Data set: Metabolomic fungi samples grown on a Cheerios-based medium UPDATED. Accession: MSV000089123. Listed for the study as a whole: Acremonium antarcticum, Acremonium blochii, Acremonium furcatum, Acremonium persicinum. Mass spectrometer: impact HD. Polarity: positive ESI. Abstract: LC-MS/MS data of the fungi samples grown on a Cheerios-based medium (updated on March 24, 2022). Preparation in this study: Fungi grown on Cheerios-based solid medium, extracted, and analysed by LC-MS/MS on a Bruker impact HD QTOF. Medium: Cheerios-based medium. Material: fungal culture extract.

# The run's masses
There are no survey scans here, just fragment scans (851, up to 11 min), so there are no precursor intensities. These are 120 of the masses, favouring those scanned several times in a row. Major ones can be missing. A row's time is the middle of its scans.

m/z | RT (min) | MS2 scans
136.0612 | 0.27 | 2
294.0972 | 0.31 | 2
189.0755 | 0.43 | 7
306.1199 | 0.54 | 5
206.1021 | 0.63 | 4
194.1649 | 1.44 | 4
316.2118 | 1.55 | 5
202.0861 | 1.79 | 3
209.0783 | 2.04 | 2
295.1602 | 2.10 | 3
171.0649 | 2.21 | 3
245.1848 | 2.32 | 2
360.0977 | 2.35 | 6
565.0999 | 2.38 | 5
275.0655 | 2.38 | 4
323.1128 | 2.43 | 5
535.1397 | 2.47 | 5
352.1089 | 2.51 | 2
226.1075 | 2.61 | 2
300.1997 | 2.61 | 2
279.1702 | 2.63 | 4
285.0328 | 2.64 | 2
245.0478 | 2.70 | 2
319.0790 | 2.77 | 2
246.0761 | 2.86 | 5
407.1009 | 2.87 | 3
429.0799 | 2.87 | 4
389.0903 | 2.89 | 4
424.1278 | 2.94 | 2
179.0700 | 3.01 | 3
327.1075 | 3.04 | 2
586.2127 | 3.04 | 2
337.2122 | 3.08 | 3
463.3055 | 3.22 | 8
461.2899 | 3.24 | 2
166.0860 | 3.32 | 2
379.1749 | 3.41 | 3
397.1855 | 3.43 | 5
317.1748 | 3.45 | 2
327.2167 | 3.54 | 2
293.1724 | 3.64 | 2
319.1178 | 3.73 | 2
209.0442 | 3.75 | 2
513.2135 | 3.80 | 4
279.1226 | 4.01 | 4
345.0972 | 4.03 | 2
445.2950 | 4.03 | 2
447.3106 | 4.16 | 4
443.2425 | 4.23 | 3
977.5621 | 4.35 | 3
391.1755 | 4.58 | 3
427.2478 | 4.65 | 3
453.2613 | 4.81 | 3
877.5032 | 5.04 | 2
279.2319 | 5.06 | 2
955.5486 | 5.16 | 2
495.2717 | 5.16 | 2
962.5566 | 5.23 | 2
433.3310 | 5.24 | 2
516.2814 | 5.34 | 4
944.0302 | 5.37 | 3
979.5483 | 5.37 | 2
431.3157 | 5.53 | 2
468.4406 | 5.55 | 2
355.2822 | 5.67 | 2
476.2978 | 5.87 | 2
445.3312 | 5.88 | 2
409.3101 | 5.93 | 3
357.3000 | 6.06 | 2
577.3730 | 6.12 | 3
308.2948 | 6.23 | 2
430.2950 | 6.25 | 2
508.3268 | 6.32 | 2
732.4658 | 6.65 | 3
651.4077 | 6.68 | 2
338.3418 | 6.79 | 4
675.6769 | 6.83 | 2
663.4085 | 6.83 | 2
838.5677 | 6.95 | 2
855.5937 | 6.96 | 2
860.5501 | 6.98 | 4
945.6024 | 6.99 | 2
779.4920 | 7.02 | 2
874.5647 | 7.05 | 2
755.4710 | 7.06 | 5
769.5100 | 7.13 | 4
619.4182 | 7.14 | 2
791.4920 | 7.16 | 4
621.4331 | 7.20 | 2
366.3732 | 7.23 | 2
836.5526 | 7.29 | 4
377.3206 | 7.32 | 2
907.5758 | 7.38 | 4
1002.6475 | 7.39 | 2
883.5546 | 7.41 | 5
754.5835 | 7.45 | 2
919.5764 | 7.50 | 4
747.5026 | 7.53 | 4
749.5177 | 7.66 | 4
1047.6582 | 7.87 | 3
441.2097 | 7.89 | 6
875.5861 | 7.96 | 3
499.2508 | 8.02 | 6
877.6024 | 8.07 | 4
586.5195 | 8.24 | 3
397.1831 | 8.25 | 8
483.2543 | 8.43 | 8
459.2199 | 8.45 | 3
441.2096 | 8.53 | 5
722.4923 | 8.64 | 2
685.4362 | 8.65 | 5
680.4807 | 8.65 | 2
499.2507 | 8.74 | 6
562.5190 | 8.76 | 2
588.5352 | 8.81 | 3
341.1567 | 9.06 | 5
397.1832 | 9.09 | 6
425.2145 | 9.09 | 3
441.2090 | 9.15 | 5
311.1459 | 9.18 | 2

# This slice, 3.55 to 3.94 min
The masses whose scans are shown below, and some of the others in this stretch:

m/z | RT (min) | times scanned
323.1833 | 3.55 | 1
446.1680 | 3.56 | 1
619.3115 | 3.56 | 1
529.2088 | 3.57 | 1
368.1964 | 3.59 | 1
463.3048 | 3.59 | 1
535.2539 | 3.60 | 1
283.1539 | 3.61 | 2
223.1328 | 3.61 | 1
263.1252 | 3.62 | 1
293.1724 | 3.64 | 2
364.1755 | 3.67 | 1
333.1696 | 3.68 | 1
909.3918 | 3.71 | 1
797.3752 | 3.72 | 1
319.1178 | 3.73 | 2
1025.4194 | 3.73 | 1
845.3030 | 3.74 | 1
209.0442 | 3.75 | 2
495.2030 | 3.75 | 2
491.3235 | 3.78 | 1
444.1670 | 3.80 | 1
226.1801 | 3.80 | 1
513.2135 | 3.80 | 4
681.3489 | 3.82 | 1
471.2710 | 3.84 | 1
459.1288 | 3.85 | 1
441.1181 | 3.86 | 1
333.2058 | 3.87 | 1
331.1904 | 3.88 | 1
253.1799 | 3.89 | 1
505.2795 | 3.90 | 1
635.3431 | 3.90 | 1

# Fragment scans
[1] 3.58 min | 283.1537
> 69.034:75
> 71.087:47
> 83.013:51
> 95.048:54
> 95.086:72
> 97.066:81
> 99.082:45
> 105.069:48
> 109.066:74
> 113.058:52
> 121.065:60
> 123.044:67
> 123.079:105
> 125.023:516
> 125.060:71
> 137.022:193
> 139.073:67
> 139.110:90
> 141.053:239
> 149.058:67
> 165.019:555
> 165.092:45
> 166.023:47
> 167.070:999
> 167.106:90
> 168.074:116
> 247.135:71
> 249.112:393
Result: C15H23O5+; most likely C15H22O5 as [M+H]+. No structure assigned. Estimated probability 0.73.
Peak assignments:
- 69.034 = C4H5O+
- 83.013 = C4H3O2+
- 95.048 = C6H7O+
- 95.086 = C7H11+
- 97.066 = C6H9O+
- 105.069 = C8H9+
- 121.065 = C8H9O+
- 123.044 = C7H7O2+
- 125.023 = C6H5O3+
- 125.060 = C7H9O2+
- 137.022 = C7H5O3+
- 149.058 = C9H9O2+
- 167.070 = C9H11O3+
- 167.106 = C10H15O2+
- 249.112 = C14H17O4+

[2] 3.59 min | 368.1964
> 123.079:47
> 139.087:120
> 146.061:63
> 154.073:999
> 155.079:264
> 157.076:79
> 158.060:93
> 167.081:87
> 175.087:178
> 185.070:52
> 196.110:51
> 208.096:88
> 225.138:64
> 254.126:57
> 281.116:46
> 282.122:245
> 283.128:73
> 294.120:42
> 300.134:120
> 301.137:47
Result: Ion formula C21H26N3O3+; adduct and structure open. Estimated probability 0.99.
Peak assignments:
- 139.087 = C7H11N2O+
- 154.073 = C7H10N2O2+•
- 157.076 = C10H9N2+
- 158.060 = C10H8NO+
- 167.081 = C8H11N2O2+
- 175.087 = C10H11N2O+
- 185.070 = C11H9N2O+
- 208.096 = C11H14NO3+
- 225.138 = C15H17N2+
- 281.116 = C18H17O3+
- 282.122 = C16H16N3O2+
- 300.134 = C16H18N3O3+

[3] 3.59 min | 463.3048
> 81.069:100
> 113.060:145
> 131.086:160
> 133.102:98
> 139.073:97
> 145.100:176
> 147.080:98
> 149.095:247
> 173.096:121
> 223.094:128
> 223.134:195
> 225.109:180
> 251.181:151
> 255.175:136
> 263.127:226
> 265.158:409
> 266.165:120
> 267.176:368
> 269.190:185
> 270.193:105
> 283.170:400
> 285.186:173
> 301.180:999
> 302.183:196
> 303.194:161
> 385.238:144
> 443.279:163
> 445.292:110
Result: Ion formula C27H43O6+; adduct and structure open. Estimated probability 0.97.
Peak assignments:
- 81.069 = C6H9+
- 113.060 = C6H9O2+
- 131.086 = C10H11+
- 133.102 = C10H13+
- 145.100 = C11H13+
- 147.080 = C10H11O+
- 149.095 = C10H13O+
- 173.096 = C12H13O+
- 255.175 = C18H23O+
- 263.127 = C15H19O4+
- 269.190 = C19H25O+
- 285.186 = C19H25O2+
- 301.180 = C19H25O3+
- 303.194 = C19H27O3+
- 385.238 = C24H33O4+
- 445.292 = C27H41O5+
Chance of each structure:
- 25S-Inokosterone, CC(CO)CCC(O)C(C)(O)C1CCC2(O)C3=CC(=O)C4CC(O)C(O)CC4(C)C3CCC12C as [M+H-H2O]+: 0.21
- CC(C)(O)CCC(O)C(C)(O)C1CCC2(C)C1=CCC1C2=CC(=O)C2CC(O)C(O)CC21C as [M+H]+: 0.07
- CC(CO)CCC(O)C(C)(O)C1CCC2(C)C1=CCC1C2=CC(=O)C2CC(O)C(O)CC21C as [M+H]+: 0.07
- something else: 0.65

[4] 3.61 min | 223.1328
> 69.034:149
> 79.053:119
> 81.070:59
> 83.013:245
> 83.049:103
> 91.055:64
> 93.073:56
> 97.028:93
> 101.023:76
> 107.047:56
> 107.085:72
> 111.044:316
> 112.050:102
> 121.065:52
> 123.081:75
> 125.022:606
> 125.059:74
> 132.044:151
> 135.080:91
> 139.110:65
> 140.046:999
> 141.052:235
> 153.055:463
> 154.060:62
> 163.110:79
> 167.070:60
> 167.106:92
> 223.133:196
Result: Ion formula C13H19O3+; adduct and structure open. Estimated probability 0.94.
Peak assignments:
- 69.034 = C4H5O+
- 79.053 = C6H7+
- 81.070 = C6H9+
- 83.013 = C4H3O2+
- 83.049 = C5H7O+
- 91.055 = C7H7+
- 97.028 = C5H5O2+
- 101.023 = C4H5O3+
- 107.085 = C8H11+
- 111.044 = C6H7O2+
- 121.065 = C8H9O+
- 125.059 = C7H9O2+
- 135.080 = C9H11O+
- 140.046 = C7H8O3+•
- 153.055 = C8H9O3+
- 163.110 = C11H15O+
- 167.070 = C9H11O3+
- 167.106 = C10H15O2+
- 223.133 = C13H19O3+ (precursor)

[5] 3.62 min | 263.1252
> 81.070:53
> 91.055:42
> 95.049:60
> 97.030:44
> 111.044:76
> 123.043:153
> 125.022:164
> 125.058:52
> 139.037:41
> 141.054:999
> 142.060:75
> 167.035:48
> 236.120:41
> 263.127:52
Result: Best ion formula, uncertain: C13H20NaO4+. Estimated probability 0.60.
Peak assignments:
- 81.070 = C6H9+
- 91.055 = C7H7+
- 95.049 = C6H7O+
- 111.044 = C6H7O2+
- 123.043 = C7H7O2+
- 125.022 = C4H6NaO3+
- 125.058 = C5H10NaO2+
- 141.054 = C7H9O3+
- 263.127 = C13H20NaO4+ (precursor)

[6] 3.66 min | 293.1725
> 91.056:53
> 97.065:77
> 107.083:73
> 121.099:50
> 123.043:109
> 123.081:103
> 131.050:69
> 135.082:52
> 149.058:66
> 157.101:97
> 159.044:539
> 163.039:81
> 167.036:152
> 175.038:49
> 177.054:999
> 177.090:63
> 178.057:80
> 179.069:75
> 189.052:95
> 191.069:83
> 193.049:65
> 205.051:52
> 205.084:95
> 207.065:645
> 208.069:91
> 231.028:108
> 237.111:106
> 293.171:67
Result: Fragments with one fitting formula: 157.101 C12H13+, 97.065 C6H9O+. Formula: undetermined. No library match.

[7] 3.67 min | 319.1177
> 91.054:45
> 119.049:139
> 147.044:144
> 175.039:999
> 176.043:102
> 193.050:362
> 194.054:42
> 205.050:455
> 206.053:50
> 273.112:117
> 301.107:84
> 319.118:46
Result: C17H19O6+; most likely C17H18O6 as [M+H]+. No structure assigned. Estimated probability 0.77.
Peak assignments:
- 91.054 = C7H7+
- 119.049 = C8H7O+
- 147.044 = C9H7O2+
- 175.039 = C10H7O3+
- 193.050 = C10H9O4+
- 205.050 = C11H9O4+
- 273.112 = C16H17O4+
- 301.107 = C17H17O5+
- 319.118 = C17H19O6+ (precursor)
Chance of each structure for C17H18O6 [M+H]+:
- CC(=CCc1c(O)c2c(c(C)c1C=O)COC2=O)CCC(=O)O: 0.10
- something else: 0.90

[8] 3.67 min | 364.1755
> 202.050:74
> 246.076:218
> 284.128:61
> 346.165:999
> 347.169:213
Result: Best ion formula, uncertain: C19H26NO6+. Estimated probability 0.82.
Peak assignments:
- 202.050 = C11H8NO3+
- 246.076 = C13H12NO4+
- 284.128 = C17H18NO3+
- 346.165 = C19H24NO5+
Chance of each structure for C19H25NO6 [M+H]+:
- longanine, COc1ccc2c(c1O)C13CCN(C)C14CC2OC4(O)C(OC)C(O)C3: 0.10
- something else: 0.90

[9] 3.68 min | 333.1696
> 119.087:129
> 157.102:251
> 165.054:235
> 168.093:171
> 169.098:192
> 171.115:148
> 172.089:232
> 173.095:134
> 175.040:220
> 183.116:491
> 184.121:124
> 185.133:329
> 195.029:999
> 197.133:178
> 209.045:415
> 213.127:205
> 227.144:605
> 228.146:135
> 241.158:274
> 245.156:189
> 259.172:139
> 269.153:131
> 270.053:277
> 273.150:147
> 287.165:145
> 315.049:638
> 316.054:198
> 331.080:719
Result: C19H25O5+; most likely C19H24O5 as [M+H]+. No structure assigned. Estimated probability 0.76.
Peak assignments:
- 165.054 = C9H9O3+
- 168.093 = C13H12+•
- 172.089 = C12H12O+•
- 173.095 = C12H13O+
- 183.116 = C14H15+
- 185.133 = C14H17+
- 195.029 = C9H7O5+
- 197.133 = C15H17+
- 209.045 = C10H9O5+
- 213.127 = C15H17O+
- 227.144 = C16H19O+
- 241.158 = C17H21O+
- 269.153 = C18H21O2+
- 287.165 = C18H23O3+
Chance of each structure for C19H24O5 [M+H]+:
- Gibberellin A4, C=C1CC23CC1CCC2C12CCC(O)C(C)(C(=O)O1)C2C3C(=O)O: 0.07
- Gibberellin A51, C=C1CC23CC1CCC2C12CC(O)CC(C)(C(=O)O1)C2C3C(=O)O: 0.05
- something else: 0.88

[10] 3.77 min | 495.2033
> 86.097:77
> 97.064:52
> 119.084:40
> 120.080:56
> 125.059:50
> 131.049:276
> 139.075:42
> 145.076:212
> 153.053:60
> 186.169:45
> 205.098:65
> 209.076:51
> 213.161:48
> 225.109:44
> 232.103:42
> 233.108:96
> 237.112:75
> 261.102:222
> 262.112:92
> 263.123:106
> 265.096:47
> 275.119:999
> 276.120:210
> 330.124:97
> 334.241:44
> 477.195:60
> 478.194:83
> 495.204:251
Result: C29H27N4O4+; most likely C29H26N4O4 as [M+H]+. No structure assigned.

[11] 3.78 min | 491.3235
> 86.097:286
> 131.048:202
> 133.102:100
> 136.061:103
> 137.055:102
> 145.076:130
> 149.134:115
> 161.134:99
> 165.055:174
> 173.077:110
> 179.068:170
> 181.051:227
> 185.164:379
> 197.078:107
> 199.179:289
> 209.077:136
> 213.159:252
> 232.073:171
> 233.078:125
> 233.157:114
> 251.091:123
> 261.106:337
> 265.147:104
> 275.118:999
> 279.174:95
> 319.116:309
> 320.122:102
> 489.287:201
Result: Fragments with one fitting formula: 86.097 C5H12N+. Formula: undetermined. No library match.

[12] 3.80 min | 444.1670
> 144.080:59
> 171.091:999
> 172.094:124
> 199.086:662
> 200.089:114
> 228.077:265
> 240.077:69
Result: BRD-K35234321-001-01-9, C24H21N5O4, [M+H]+, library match (level 2). SMILES CC1C(=O)N2c3ccccc3C3(O)CC4C(=O)NC(C)(c5nc6ccccc6c(=O)n54)N1C23. Class: Organoheterocyclic compounds / Diazanaphthalenes.
Peak assignments:
- 144.080 = C10H10N+
- 171.091 = C11H11N2+
- 199.086 = C12H11N2O+

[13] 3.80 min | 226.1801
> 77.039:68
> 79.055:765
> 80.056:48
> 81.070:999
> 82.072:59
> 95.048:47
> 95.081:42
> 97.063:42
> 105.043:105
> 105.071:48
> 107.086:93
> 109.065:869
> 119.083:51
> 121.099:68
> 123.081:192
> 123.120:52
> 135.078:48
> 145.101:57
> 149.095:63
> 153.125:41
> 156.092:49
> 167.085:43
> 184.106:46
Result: Best ion formula, uncertain: C13H24NO2+. This spectrum alone may not be enough to confirm it. Estimated probability 0.77.
Peak assignments:
- 77.039 = C6H5+
- 79.055 = C6H7+
- 81.070 = C6H9+
- 95.048 = C6H7O+
- 107.086 = C8H11+
- 109.065 = C7H9O+
- 145.101 = C11H13+
- 149.095 = C10H13O+

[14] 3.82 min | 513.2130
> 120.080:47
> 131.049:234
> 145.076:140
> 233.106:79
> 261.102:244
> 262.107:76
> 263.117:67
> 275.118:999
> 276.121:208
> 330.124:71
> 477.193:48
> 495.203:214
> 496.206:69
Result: C29H29N4O5+; most likely C29H28N4O5 as [M+H]+. No structure assigned. Estimated probability 0.99. Likely class: Carboxylic acids and derivatives.
Peak assignments:
- 120.080 = C8H10N+
- 131.049 = C9H7O+
- 145.076 = C9H9N2+
- 233.106 = C16H13N2+
- 261.102 = C17H13N2O+
- 263.117 = C17H15N2O+
- 275.118 = C18H15N2O+
- 330.124 = C20H16N3O2+
- 477.193 = C29H25N4O3+
- 495.203 = C29H27N4O4+

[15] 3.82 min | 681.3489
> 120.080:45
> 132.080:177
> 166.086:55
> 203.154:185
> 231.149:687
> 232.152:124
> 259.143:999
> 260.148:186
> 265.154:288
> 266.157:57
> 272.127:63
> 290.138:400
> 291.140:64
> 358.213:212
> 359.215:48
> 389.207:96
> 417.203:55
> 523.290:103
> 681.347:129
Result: Fragments with one fitting formula: 166.086 C9H12NO2+, 132.080 C9H10N+. Formula: undetermined. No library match.

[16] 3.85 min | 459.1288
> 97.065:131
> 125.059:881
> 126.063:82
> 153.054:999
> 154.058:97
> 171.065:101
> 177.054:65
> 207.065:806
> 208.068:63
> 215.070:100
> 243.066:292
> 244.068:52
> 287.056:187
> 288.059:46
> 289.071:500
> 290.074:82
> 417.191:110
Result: Best ion formula, uncertain: C23H23O10+. Estimated probability 0.83.
Peak assignments:
- 97.065 = C6H9O+
- 125.059 = C7H9O2+
- 153.054 = C8H9O3+
- 171.065 = C8H11O4+
- 177.054 = C10H9O3+
- 207.065 = C11H11O4+
- 215.070 = C13H11O3+
- 243.066 = C14H11O4+
- 287.056 = C15H11O6+
- 289.071 = C15H13O6+

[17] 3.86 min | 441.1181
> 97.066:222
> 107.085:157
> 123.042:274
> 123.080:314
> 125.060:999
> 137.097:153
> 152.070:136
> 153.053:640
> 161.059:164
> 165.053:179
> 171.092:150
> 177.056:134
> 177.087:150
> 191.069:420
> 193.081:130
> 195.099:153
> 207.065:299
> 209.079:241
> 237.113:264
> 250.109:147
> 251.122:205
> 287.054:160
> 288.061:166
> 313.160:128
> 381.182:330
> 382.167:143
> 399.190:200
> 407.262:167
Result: Fragments with one fitting formula: 137.097 C9H13O+, 125.060 C7H9O2+, 107.085 C8H11+. Formula: undetermined. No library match.

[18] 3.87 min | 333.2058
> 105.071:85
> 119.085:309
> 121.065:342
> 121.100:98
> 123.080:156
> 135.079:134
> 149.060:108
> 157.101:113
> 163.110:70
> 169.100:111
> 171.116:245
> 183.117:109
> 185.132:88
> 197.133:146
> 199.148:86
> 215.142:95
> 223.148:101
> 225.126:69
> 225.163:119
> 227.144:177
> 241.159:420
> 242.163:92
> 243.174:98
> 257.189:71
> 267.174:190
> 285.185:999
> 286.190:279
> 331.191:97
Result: C20H29O4+; most likely C20H28O4 as [M+H]+. No structure assigned. Estimated probability 0.90.
Peak assignments:
- 119.085 = C9H11+
- 121.065 = C8H9O+
- 135.079 = C9H11O+
- 149.060 = C9H9O2+
- 157.101 = C12H13+
- 171.116 = C13H15+
- 183.117 = C14H15+
- 185.132 = C14H17+
- 197.133 = C15H17+
- 199.148 = C15H19+
- 215.142 = C15H19O+
- 223.148 = C17H19+
- 225.163 = C17H21+
- 241.159 = C17H21O+
- 243.174 = C17H23O+
- 257.189 = C18H25O+
- 267.174 = C19H23O+
- 285.185 = C19H25O2+

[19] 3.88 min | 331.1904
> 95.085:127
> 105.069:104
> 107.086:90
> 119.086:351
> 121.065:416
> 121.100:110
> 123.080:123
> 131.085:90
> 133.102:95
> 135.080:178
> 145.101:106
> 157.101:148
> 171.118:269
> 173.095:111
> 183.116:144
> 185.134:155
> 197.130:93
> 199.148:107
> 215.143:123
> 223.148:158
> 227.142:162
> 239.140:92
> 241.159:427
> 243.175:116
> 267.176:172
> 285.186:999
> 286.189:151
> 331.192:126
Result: C20H27O4+; most likely C20H26O4 as [M+H]+. No structure assigned. Estimated probability 0.84.
Peak assignments:
- 95.085 = C7H11+
- 105.069 = C8H9+
- 107.086 = C8H11+
- 119.086 = C9H11+
- 121.065 = C8H9O+
- 121.100 = C9H13+
- 131.085 = C10H11+
- 133.102 = C10H13+
- 135.080 = C9H11O+
- 145.101 = C11H13+
- 157.101 = C12H13+
- 173.095 = C12H13O+
- 183.116 = C14H15+
- 199.148 = C15H19+
- 215.143 = C15H19O+
- 223.148 = C17H19+
- 227.142 = C16H19O+
- 241.159 = C17H21O+
- 243.175 = C17H23O+
- 331.192 = C20H27O4+ (precursor)

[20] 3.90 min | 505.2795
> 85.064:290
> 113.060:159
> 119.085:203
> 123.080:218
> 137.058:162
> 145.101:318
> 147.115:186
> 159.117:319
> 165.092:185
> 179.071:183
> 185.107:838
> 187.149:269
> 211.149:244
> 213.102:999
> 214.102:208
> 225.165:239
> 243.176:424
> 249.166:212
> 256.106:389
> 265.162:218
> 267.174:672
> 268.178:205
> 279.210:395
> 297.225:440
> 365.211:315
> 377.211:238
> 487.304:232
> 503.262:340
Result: Fragments with one fitting formula: 159.117 C12H15+, 145.101 C11H13+, 119.085 C9H11+, 113.060 C6H9O2+. Formula: undetermined. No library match.

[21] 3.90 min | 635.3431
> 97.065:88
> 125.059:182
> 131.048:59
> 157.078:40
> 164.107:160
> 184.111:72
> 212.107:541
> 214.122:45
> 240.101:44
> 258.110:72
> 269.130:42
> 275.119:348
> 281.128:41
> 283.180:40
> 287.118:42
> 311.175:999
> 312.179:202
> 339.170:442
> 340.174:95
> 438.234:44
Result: Fragments with one fitting formula: 164.107 C10H14NO+, 97.065 C6H9O+. Formula: undetermined. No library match.

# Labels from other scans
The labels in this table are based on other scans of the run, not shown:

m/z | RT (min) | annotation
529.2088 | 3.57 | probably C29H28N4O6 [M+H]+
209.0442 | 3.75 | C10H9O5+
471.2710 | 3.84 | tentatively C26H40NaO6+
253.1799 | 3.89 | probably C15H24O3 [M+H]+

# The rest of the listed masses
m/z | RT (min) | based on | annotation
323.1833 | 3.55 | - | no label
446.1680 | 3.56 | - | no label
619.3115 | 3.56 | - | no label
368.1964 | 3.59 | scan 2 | C21H26N3O3+
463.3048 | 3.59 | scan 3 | C27H43O6+
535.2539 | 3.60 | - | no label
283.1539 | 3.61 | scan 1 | probably C15H22O5 [M+H]+
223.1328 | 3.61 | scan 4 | C13H19O3+
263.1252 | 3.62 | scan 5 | tentatively C13H20NaO4+
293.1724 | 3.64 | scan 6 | no label
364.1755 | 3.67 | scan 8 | tentatively C19H26NO6+
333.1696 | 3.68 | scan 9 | probably C19H24O5 [M+H]+
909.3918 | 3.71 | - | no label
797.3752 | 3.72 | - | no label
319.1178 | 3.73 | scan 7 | probably C17H18O6 [M+H]+
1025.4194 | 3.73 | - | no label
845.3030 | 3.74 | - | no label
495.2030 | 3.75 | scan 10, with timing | probably [M+H-H2O]+ of the molecule that gives 513.2135 (C29H28N4O5)
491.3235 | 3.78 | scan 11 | no label
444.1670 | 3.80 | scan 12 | putatively BRD-K35234321-001-01-9, C24H21N5O4 [M+H]+
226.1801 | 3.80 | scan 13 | tentatively C13H24NO2+
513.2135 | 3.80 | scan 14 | probably C29H28N4O5 [M+H]+
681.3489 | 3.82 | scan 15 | no label
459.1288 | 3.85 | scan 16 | tentatively C23H23O10+
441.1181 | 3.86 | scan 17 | no label
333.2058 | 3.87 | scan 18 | probably C20H28O4 [M+H]+
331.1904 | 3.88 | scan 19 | probably C20H26O4 [M+H]+
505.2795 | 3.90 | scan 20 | no label
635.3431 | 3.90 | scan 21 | no label

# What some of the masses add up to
- At 3.80 min, 2 masses probably come from one molecule, C29H28N4O5: 513.2135 [M+H]+ and 495.2030 [M+H-H2O]+.